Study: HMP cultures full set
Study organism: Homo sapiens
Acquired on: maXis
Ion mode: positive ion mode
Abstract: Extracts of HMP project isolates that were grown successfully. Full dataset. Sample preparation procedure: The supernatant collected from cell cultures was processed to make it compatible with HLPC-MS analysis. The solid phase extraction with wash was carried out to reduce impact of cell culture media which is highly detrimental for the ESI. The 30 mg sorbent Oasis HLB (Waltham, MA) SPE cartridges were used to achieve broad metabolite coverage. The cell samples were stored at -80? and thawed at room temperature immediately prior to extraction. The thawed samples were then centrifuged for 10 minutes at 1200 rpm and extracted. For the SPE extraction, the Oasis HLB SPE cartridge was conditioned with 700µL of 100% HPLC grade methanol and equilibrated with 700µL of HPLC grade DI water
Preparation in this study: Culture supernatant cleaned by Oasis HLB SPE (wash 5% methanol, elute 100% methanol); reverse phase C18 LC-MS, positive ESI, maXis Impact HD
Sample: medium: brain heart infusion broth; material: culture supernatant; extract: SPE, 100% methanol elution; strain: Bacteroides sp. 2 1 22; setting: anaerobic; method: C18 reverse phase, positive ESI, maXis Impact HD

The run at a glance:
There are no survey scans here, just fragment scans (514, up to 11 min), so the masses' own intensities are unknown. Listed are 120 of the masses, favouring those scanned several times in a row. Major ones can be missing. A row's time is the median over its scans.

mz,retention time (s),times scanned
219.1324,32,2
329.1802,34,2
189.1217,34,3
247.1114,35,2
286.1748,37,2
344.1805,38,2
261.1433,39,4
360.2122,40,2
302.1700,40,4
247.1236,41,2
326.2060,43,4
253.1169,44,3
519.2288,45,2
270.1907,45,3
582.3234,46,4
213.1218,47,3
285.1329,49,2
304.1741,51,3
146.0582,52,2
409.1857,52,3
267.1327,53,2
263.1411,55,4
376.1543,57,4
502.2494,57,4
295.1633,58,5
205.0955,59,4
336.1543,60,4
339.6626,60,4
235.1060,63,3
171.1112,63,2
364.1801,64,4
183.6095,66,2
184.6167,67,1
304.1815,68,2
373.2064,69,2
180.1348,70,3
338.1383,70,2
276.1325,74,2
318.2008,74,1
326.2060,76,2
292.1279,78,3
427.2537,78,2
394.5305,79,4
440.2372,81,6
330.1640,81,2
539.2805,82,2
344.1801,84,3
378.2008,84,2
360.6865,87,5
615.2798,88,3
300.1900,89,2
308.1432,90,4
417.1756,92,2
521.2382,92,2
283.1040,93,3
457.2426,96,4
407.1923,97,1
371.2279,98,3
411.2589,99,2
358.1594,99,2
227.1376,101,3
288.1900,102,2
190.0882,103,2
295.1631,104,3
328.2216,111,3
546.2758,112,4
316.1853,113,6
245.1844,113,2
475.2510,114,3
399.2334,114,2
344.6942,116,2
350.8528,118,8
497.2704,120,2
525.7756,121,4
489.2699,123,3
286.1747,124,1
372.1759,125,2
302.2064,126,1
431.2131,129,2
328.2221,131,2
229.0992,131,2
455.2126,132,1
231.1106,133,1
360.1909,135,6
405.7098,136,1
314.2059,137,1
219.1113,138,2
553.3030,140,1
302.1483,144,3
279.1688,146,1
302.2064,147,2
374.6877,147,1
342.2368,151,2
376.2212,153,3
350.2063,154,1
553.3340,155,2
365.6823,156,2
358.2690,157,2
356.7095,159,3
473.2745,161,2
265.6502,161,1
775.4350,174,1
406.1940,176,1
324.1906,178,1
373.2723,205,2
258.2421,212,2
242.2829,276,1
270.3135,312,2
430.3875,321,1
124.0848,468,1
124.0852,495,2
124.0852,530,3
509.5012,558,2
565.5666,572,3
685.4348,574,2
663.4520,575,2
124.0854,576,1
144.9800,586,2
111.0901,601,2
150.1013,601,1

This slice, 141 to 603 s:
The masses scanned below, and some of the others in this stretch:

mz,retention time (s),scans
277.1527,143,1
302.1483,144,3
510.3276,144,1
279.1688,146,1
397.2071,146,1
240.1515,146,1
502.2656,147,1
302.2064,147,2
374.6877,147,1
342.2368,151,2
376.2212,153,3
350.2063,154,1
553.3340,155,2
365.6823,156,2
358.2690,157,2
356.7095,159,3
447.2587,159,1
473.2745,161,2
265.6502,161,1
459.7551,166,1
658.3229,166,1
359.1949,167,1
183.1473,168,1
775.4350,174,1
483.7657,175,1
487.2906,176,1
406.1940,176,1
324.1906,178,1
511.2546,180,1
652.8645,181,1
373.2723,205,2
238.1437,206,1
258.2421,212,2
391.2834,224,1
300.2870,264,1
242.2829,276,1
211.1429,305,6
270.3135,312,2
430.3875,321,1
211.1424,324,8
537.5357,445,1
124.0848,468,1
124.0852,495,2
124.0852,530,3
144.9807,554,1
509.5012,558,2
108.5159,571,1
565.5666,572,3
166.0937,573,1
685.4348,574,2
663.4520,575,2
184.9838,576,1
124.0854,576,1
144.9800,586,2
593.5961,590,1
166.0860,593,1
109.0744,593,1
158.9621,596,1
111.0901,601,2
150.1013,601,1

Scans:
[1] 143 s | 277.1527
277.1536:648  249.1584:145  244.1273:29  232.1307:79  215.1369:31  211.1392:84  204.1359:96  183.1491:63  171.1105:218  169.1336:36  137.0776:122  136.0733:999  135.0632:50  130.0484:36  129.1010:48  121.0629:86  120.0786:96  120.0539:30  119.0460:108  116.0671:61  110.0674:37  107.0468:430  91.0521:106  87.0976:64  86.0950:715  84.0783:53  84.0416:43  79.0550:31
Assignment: Composition C15H21N2O3+; not identified further. This scan alone may not settle the call. Much of the strong signal is not assigned to this ion.

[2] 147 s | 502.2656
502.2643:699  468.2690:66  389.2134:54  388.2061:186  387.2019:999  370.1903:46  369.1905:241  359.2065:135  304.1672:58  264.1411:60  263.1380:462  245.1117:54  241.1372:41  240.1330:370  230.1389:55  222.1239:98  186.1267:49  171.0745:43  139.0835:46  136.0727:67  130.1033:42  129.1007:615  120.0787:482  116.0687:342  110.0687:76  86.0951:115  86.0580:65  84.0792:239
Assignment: Ion C25H36N5O6+, likely [M+H]+ of C25H35N5O6; structure open.
Assigned peaks:
  m/z 86.0951 C5H12N+
  m/z 186.1267 C13H16N+
  m/z 222.1239 C11H16N3O2+
  m/z 240.1330 C11H18N3O3+
  m/z 245.1117 C10H17N2O5+
  m/z 263.1380 C14H19N2O3+
  m/z 359.2065 C19H27N4O3+
  m/z 369.1905 C20H25N4O3+
  m/z 370.1903 C24H24N3O+
  m/z 387.2019 C20H27N4O4+
  m/z 502.2643 C25H36N5O6+ (precursor)
Chance of each structure for C25H35N5O6 [M+H]+:
  NCCCCC(NC(=O)C1CCC(=O)N1)C(=O)NC(Cc1ccccc1)C(=O)N1CCCC1C(=O)O (in silico): 20%
  not listed: 80%

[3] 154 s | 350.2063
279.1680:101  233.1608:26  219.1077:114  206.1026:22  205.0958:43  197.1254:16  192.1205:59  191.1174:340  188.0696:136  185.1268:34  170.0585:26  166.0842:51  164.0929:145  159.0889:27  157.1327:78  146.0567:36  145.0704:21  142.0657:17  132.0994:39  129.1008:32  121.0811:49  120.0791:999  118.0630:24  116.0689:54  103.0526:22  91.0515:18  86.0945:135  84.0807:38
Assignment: Composition C18H28N3O4+; not identified further.

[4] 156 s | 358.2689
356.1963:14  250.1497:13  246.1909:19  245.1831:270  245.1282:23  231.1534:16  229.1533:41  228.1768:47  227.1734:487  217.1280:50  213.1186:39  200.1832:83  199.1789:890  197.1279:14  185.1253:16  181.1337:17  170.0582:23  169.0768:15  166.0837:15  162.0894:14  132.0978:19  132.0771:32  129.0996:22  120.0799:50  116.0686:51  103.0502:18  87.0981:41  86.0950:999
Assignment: Ion C18H36N3O4+, likely [M+H]+ of C18H35N3O4; structure open.
Assigned peaks:
  m/z 86.0950 C5H12N+
  m/z 199.1789 C11H23N2O+
  m/z 227.1734 C12H23N2O2+
  m/z 229.1533 C11H21N2O3+
Chance of each structure for C18H35N3O4 [M+H]+:
  Leu-leu-leu, CC(C)CC(N)C(=O)NC(CC(C)C)C(=O)NC(CC(C)C)C(=O)O: 15%
  Ile-Ile-Ile, CCC(C)C(N)C(=O)NC(C(=O)NC(C(=O)O)C(C)CC)C(C)CC: 4%
  not listed: 81%

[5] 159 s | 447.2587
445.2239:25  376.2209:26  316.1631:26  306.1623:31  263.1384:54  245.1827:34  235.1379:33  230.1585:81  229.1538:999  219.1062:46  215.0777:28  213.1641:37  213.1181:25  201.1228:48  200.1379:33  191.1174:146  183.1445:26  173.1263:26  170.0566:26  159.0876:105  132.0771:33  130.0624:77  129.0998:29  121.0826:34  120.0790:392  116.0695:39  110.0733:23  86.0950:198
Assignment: Ion C23H35N4O5+, likely [M+H]+ of C23H34N4O5; structure open. Likely class: Polypeptides.
Assigned peaks:
  m/z 86.0950 C5H12N+
  m/z 159.0876 C5H11N4O2+
  m/z 191.1174 C11H15N2O+
  m/z 201.1228 C9H17N2O3+
  m/z 229.1538 C11H21N2O3+
  m/z 263.1384 C14H19N2O3+

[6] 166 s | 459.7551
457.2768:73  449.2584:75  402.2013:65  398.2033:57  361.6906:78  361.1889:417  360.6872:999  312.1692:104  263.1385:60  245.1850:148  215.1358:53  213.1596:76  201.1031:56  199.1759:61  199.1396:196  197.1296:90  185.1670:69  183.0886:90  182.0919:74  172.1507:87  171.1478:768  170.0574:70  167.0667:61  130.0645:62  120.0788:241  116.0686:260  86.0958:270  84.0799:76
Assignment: Fragments with one fitting formula: 130.0645 C9H8N+, 86.0958 C5H12N+, 84.0799 C5H10N+. Often a marker: 86.0958 (leucine or isoleucine immonium); isomers are possible.

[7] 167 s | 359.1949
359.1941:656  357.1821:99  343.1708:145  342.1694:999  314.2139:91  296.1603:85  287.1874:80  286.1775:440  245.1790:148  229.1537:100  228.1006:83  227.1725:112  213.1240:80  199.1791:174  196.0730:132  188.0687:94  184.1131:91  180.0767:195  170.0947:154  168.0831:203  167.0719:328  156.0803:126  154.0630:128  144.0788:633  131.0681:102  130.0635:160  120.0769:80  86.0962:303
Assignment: Ion C20H27N2O4+, likely [M+H]+ of C20H26N2O4; structure open. This scan alone may not settle the call.
Assigned peaks:
  m/z 86.0962 C5H12N+
  m/z 130.0635 C9H8N+
  m/z 154.0630 C8H10O3+•
  m/z 156.0803 C11H10N+
  m/z 167.0719 C12H9N+•
  m/z 170.0947 C12H12N+
  m/z 180.0767 C10H12O3+•
  m/z 188.0687 C11H10NO2+
  m/z 196.0730 C10H12O4+•
  m/z 213.1240 C10H17N2O3+
  m/z 228.1006 C14H14NO2+
  m/z 229.1537 C11H21N2O3+
  m/z 286.1775 C18H24NO2+ (loss of C2H3NO2)
  m/z 342.1694 C20H24NO4+ (loss of NH3)
  m/z 359.1941 C20H27N2O4+ (precursor)

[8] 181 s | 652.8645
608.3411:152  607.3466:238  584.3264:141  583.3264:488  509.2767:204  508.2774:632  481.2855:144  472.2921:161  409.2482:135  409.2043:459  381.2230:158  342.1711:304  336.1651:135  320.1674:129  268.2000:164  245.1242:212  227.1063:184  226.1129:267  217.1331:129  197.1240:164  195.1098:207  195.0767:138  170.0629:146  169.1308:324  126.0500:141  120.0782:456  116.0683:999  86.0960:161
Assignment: Fragments with one fitting formula: 86.0960 C5H12N+. Often a marker: 86.0960 (leucine or isoleucine immonium); isomers are possible.

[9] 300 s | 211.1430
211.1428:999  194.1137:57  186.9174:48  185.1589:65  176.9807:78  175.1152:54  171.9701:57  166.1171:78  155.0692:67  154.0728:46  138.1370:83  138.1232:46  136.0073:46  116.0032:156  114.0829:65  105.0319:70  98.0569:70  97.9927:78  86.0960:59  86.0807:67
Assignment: Composition C11H19N2O2+; not identified further. This scan alone may not settle the call.

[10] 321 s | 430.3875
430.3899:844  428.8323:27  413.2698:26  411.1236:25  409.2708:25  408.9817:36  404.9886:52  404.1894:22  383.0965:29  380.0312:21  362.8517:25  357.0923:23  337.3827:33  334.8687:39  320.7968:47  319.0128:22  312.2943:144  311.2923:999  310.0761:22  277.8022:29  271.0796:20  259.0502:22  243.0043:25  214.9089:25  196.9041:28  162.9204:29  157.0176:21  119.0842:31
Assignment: Best ion formula, uncertain: C25H52NO4+.
Assigned peaks:
  m/z 311.2923 C20H39O2+
  m/z 430.3899 C25H52NO4+ (precursor)

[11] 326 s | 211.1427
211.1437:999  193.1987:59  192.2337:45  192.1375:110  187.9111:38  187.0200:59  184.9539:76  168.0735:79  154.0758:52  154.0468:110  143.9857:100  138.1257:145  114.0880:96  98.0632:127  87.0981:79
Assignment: Composition C11H19N2O2+; not identified further. This scan alone may not settle the call.

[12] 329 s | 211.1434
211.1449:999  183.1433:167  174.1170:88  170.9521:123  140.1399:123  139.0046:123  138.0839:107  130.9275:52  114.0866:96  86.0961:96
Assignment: Ion C11H19N2O2+, likely [M+H]+ of C11H18N2O2; structure open.

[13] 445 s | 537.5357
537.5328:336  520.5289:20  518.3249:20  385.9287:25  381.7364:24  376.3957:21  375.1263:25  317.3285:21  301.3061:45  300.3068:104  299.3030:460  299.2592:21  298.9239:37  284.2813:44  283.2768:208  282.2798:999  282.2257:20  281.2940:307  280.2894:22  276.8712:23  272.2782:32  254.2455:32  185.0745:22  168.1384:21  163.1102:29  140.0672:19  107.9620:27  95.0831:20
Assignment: Tentatively N-[2-(hexadecanoylamino)ethyl]hexadecanamide, CCCCCCCCCCCCCCCC(=O)NCCNC(=O)CCCCCCCCCCCCCCC or a related isomer (C34H68N2O2, [M+H]+). Likely class: Fatty Acyls.
Assigned peaks:
  m/z 281.2940 C18H37N2+
  m/z 282.2798 C18H36NO+
  m/z 299.3030 C18H39N2O+
  m/z 537.5328 C34H69N2O2+ (precursor)

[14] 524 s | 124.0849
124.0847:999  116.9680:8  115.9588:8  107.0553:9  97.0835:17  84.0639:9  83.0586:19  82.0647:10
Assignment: Best ion formula, uncertain: C4H11N3Na+. This scan alone may not settle the call.

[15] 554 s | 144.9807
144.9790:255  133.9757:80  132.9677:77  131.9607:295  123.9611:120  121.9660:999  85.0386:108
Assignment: Best ion formula, uncertain: C2H7ClO3P+. This scan alone may not settle the call. Much of the strong signal is not assigned to this ion.

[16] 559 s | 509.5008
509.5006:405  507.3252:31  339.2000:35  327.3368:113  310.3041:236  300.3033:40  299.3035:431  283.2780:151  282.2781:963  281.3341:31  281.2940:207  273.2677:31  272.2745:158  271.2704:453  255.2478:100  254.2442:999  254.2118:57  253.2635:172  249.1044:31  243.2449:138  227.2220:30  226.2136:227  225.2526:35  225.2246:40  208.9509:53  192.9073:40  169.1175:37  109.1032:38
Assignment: Best ion formula, uncertain: C32H65N2O2+. This scan alone may not settle the call.

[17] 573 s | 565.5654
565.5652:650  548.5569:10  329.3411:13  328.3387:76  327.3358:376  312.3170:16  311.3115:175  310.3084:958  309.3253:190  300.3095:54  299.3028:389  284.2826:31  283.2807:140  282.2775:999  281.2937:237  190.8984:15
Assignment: [M+H]+ of C36H72N2O2; probably N-[2-(hexadecanoylamino)ethyl]octadecanamide, CCCCCCCCCCCCCCCCCC(=O)NCCNC(=O)CCCCCCCCCCCCCCC or a near isomer. Likely class: Fatty Acyls.
Assigned peaks:
  m/z 281.2937 C18H37N2+
  m/z 282.2775 C18H36NO+
  m/z 299.3028 C18H39N2O+
  m/z 309.3253 C20H41N2+
  m/z 310.3084 C20H40NO+
  m/z 327.3358 C20H43N2O+
  m/z 565.5652 C36H73N2O2+ (precursor)

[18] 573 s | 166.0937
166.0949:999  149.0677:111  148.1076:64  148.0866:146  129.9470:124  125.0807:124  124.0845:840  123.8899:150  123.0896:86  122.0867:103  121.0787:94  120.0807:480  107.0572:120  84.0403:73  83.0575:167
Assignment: Losses from the precursor: NH3 to 149.0677.

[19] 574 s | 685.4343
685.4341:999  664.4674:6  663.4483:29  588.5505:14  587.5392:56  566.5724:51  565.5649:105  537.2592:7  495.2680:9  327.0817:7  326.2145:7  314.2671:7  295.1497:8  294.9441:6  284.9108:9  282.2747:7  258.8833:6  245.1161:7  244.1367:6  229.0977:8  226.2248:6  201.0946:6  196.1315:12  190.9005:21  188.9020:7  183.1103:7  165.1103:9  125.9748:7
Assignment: Composition C42H63NaO4P+; not identified further. Another ion of the same compound would help confirm this.

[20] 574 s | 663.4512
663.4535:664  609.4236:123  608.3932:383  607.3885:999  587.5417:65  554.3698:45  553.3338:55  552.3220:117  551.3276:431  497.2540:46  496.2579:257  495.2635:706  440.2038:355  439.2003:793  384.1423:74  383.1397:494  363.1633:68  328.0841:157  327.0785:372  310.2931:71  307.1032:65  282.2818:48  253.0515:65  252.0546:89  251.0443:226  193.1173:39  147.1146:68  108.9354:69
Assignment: Formula C42H63O4P, ion [M+H]+. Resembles Tris(2,4-di-tert-butylphenyl)phosphate (CC(C)(C)c1ccc(OP(=O)(Oc2ccc(C(C)(C)C)cc2C(C)(C)C)Oc2ccc(C(C)(C)C)cc2C(C)(C)C)c(C(C)(C)C)c1) but not peak for peak; possibly an isomer. Belongs to Organic phosphoric acids and derivatives.
Assigned peaks:
  m/z 383.1397 C22H24O4P+
  m/z 439.2003 C26H32O4P+
  m/z 495.2635 C30H40O4P+
  m/z 551.3276 C34H48O4P+
  m/z 607.3885 C38H56O4P+ (loss of C4H8)
  m/z 663.4535 C42H64O4P+ (precursor)

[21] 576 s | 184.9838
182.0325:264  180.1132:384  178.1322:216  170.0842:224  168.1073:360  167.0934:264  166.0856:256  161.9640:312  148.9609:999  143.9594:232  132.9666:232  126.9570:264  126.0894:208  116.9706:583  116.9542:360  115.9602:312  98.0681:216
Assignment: Likely inorganic or metal-containing ion. This scan alone may not settle the call.

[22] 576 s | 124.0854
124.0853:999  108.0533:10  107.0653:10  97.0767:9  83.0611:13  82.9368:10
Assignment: Best ion formula, uncertain: C4H11N3Na+. This scan alone may not settle the call.

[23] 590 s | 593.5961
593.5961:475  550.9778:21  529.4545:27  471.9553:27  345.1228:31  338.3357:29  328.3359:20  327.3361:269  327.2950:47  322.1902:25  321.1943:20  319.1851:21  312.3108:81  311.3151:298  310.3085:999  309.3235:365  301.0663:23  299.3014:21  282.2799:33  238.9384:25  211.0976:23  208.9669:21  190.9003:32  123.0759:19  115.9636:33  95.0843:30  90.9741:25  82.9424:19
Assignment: [M+H]+ of C38H76N2O2; probably CCCCCCCCCCCCCCCCCC(=O)NCCNC(=O)CCCCCCCCCCCCCCCCC or a near isomer. Likely class: Fatty Acyls.
Assigned peaks:
  m/z 309.3235 C20H41N2+
  m/z 310.3085 C20H40NO+
  m/z 327.3361 C20H43N2O+
  m/z 593.5961 C38H77N2O2+ (precursor)

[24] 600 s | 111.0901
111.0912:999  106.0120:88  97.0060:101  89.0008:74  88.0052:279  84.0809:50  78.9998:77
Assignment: Best ion formula, uncertain: C6H11N2+.

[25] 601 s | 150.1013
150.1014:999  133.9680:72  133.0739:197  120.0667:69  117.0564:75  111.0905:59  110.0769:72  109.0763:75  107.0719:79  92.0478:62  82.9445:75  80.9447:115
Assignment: Best ion formula, uncertain: C8H12N3+. This scan alone may not settle the call.

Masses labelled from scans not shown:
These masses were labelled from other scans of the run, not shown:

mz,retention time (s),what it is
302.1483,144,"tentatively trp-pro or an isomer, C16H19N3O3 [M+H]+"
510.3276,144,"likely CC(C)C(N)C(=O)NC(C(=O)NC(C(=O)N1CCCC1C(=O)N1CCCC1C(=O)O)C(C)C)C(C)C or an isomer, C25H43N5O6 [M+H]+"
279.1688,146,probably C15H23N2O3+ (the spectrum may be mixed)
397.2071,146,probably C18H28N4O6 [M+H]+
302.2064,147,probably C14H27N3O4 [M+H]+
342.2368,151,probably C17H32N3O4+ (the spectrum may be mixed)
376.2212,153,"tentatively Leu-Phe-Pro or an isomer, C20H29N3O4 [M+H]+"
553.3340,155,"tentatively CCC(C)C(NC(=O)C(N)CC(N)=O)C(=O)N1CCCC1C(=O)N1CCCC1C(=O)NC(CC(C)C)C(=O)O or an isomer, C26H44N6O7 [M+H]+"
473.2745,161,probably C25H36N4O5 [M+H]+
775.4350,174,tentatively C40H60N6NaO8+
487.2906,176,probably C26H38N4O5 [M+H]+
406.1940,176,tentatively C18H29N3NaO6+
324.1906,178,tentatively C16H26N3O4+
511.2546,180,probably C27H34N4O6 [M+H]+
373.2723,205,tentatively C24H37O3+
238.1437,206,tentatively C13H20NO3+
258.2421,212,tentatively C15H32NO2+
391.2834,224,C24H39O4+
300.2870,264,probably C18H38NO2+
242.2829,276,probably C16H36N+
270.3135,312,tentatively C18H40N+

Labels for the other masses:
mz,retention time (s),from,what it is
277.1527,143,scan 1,probably C15H21N2O3+ (the spectrum may be mixed)
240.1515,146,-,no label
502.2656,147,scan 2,probably C25H35N5O6 [M+H]+
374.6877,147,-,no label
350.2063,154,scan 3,probably C18H28N3O4+
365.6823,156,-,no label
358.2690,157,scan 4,probably C18H35N3O4 [M+H]+
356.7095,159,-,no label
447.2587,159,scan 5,probably C23H34N4O5 [M+H]+
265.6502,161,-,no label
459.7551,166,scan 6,no label
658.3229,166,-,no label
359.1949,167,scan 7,probably C20H26N2O4 [M+H]+
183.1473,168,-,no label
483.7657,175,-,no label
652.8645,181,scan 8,no label
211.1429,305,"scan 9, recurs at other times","probably C11H19N2O2+ (perhaps background, or a peak's tail)"
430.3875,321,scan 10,tentatively C25H52NO4+
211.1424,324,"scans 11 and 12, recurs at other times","probably C11H18N2O2 [M+H]+ (perhaps background, or a peak's tail)"
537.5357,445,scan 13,"tentatively N-[2-(hexadecanoylamino)ethyl]hexadecanamide or an isomer, C34H68N2O2 [M+H]+, usually a lab contaminant"
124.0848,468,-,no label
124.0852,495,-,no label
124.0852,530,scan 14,tentatively C4H11N3Na+
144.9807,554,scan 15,tentatively C2H7ClO3P+ (the spectrum may be mixed)
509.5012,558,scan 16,tentatively C32H65N2O2+
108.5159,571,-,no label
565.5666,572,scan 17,"likely N-[2-(hexadecanoylamino)ethyl]octadecanamide or an isomer, C36H72N2O2 [M+H]+, usually a lab contaminant"
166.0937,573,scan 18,no label
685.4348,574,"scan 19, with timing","probably [M+Na]+ of the molecule that gives 663.4520 (tentatively Tris(2,4-di-tert-butylphenyl)phosphate or an isomer), usually a lab contaminant"
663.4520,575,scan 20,"tentatively Tris(2,4-di-tert-butylphenyl)phosphate or an isomer, C42H63O4P [M+H]+, usually a lab contaminant"
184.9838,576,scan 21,probably an inorganic or metal-containing ion
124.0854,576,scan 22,tentatively C4H11N3Na+
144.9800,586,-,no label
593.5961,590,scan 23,"likely CCCCCCCCCCCCCCCCCC(=O)NCCNC(=O)CCCCCCCCCCCCCCCCC or an isomer, C38H76N2O2 [M+H]+, usually a lab contaminant"
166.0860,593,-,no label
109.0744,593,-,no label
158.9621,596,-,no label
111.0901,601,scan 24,tentatively C6H11N2+
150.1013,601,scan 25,tentatively C8H12N3+

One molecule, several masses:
- At 575 s, 2 masses probably come from one molecule, tentatively Tris(2,4-di-tert-butylphenyl)phosphate or an isomer (C42H63O4P), usually a lab contaminant: 663.4520 [M+H]+ and 685.4348 [M+Na]+.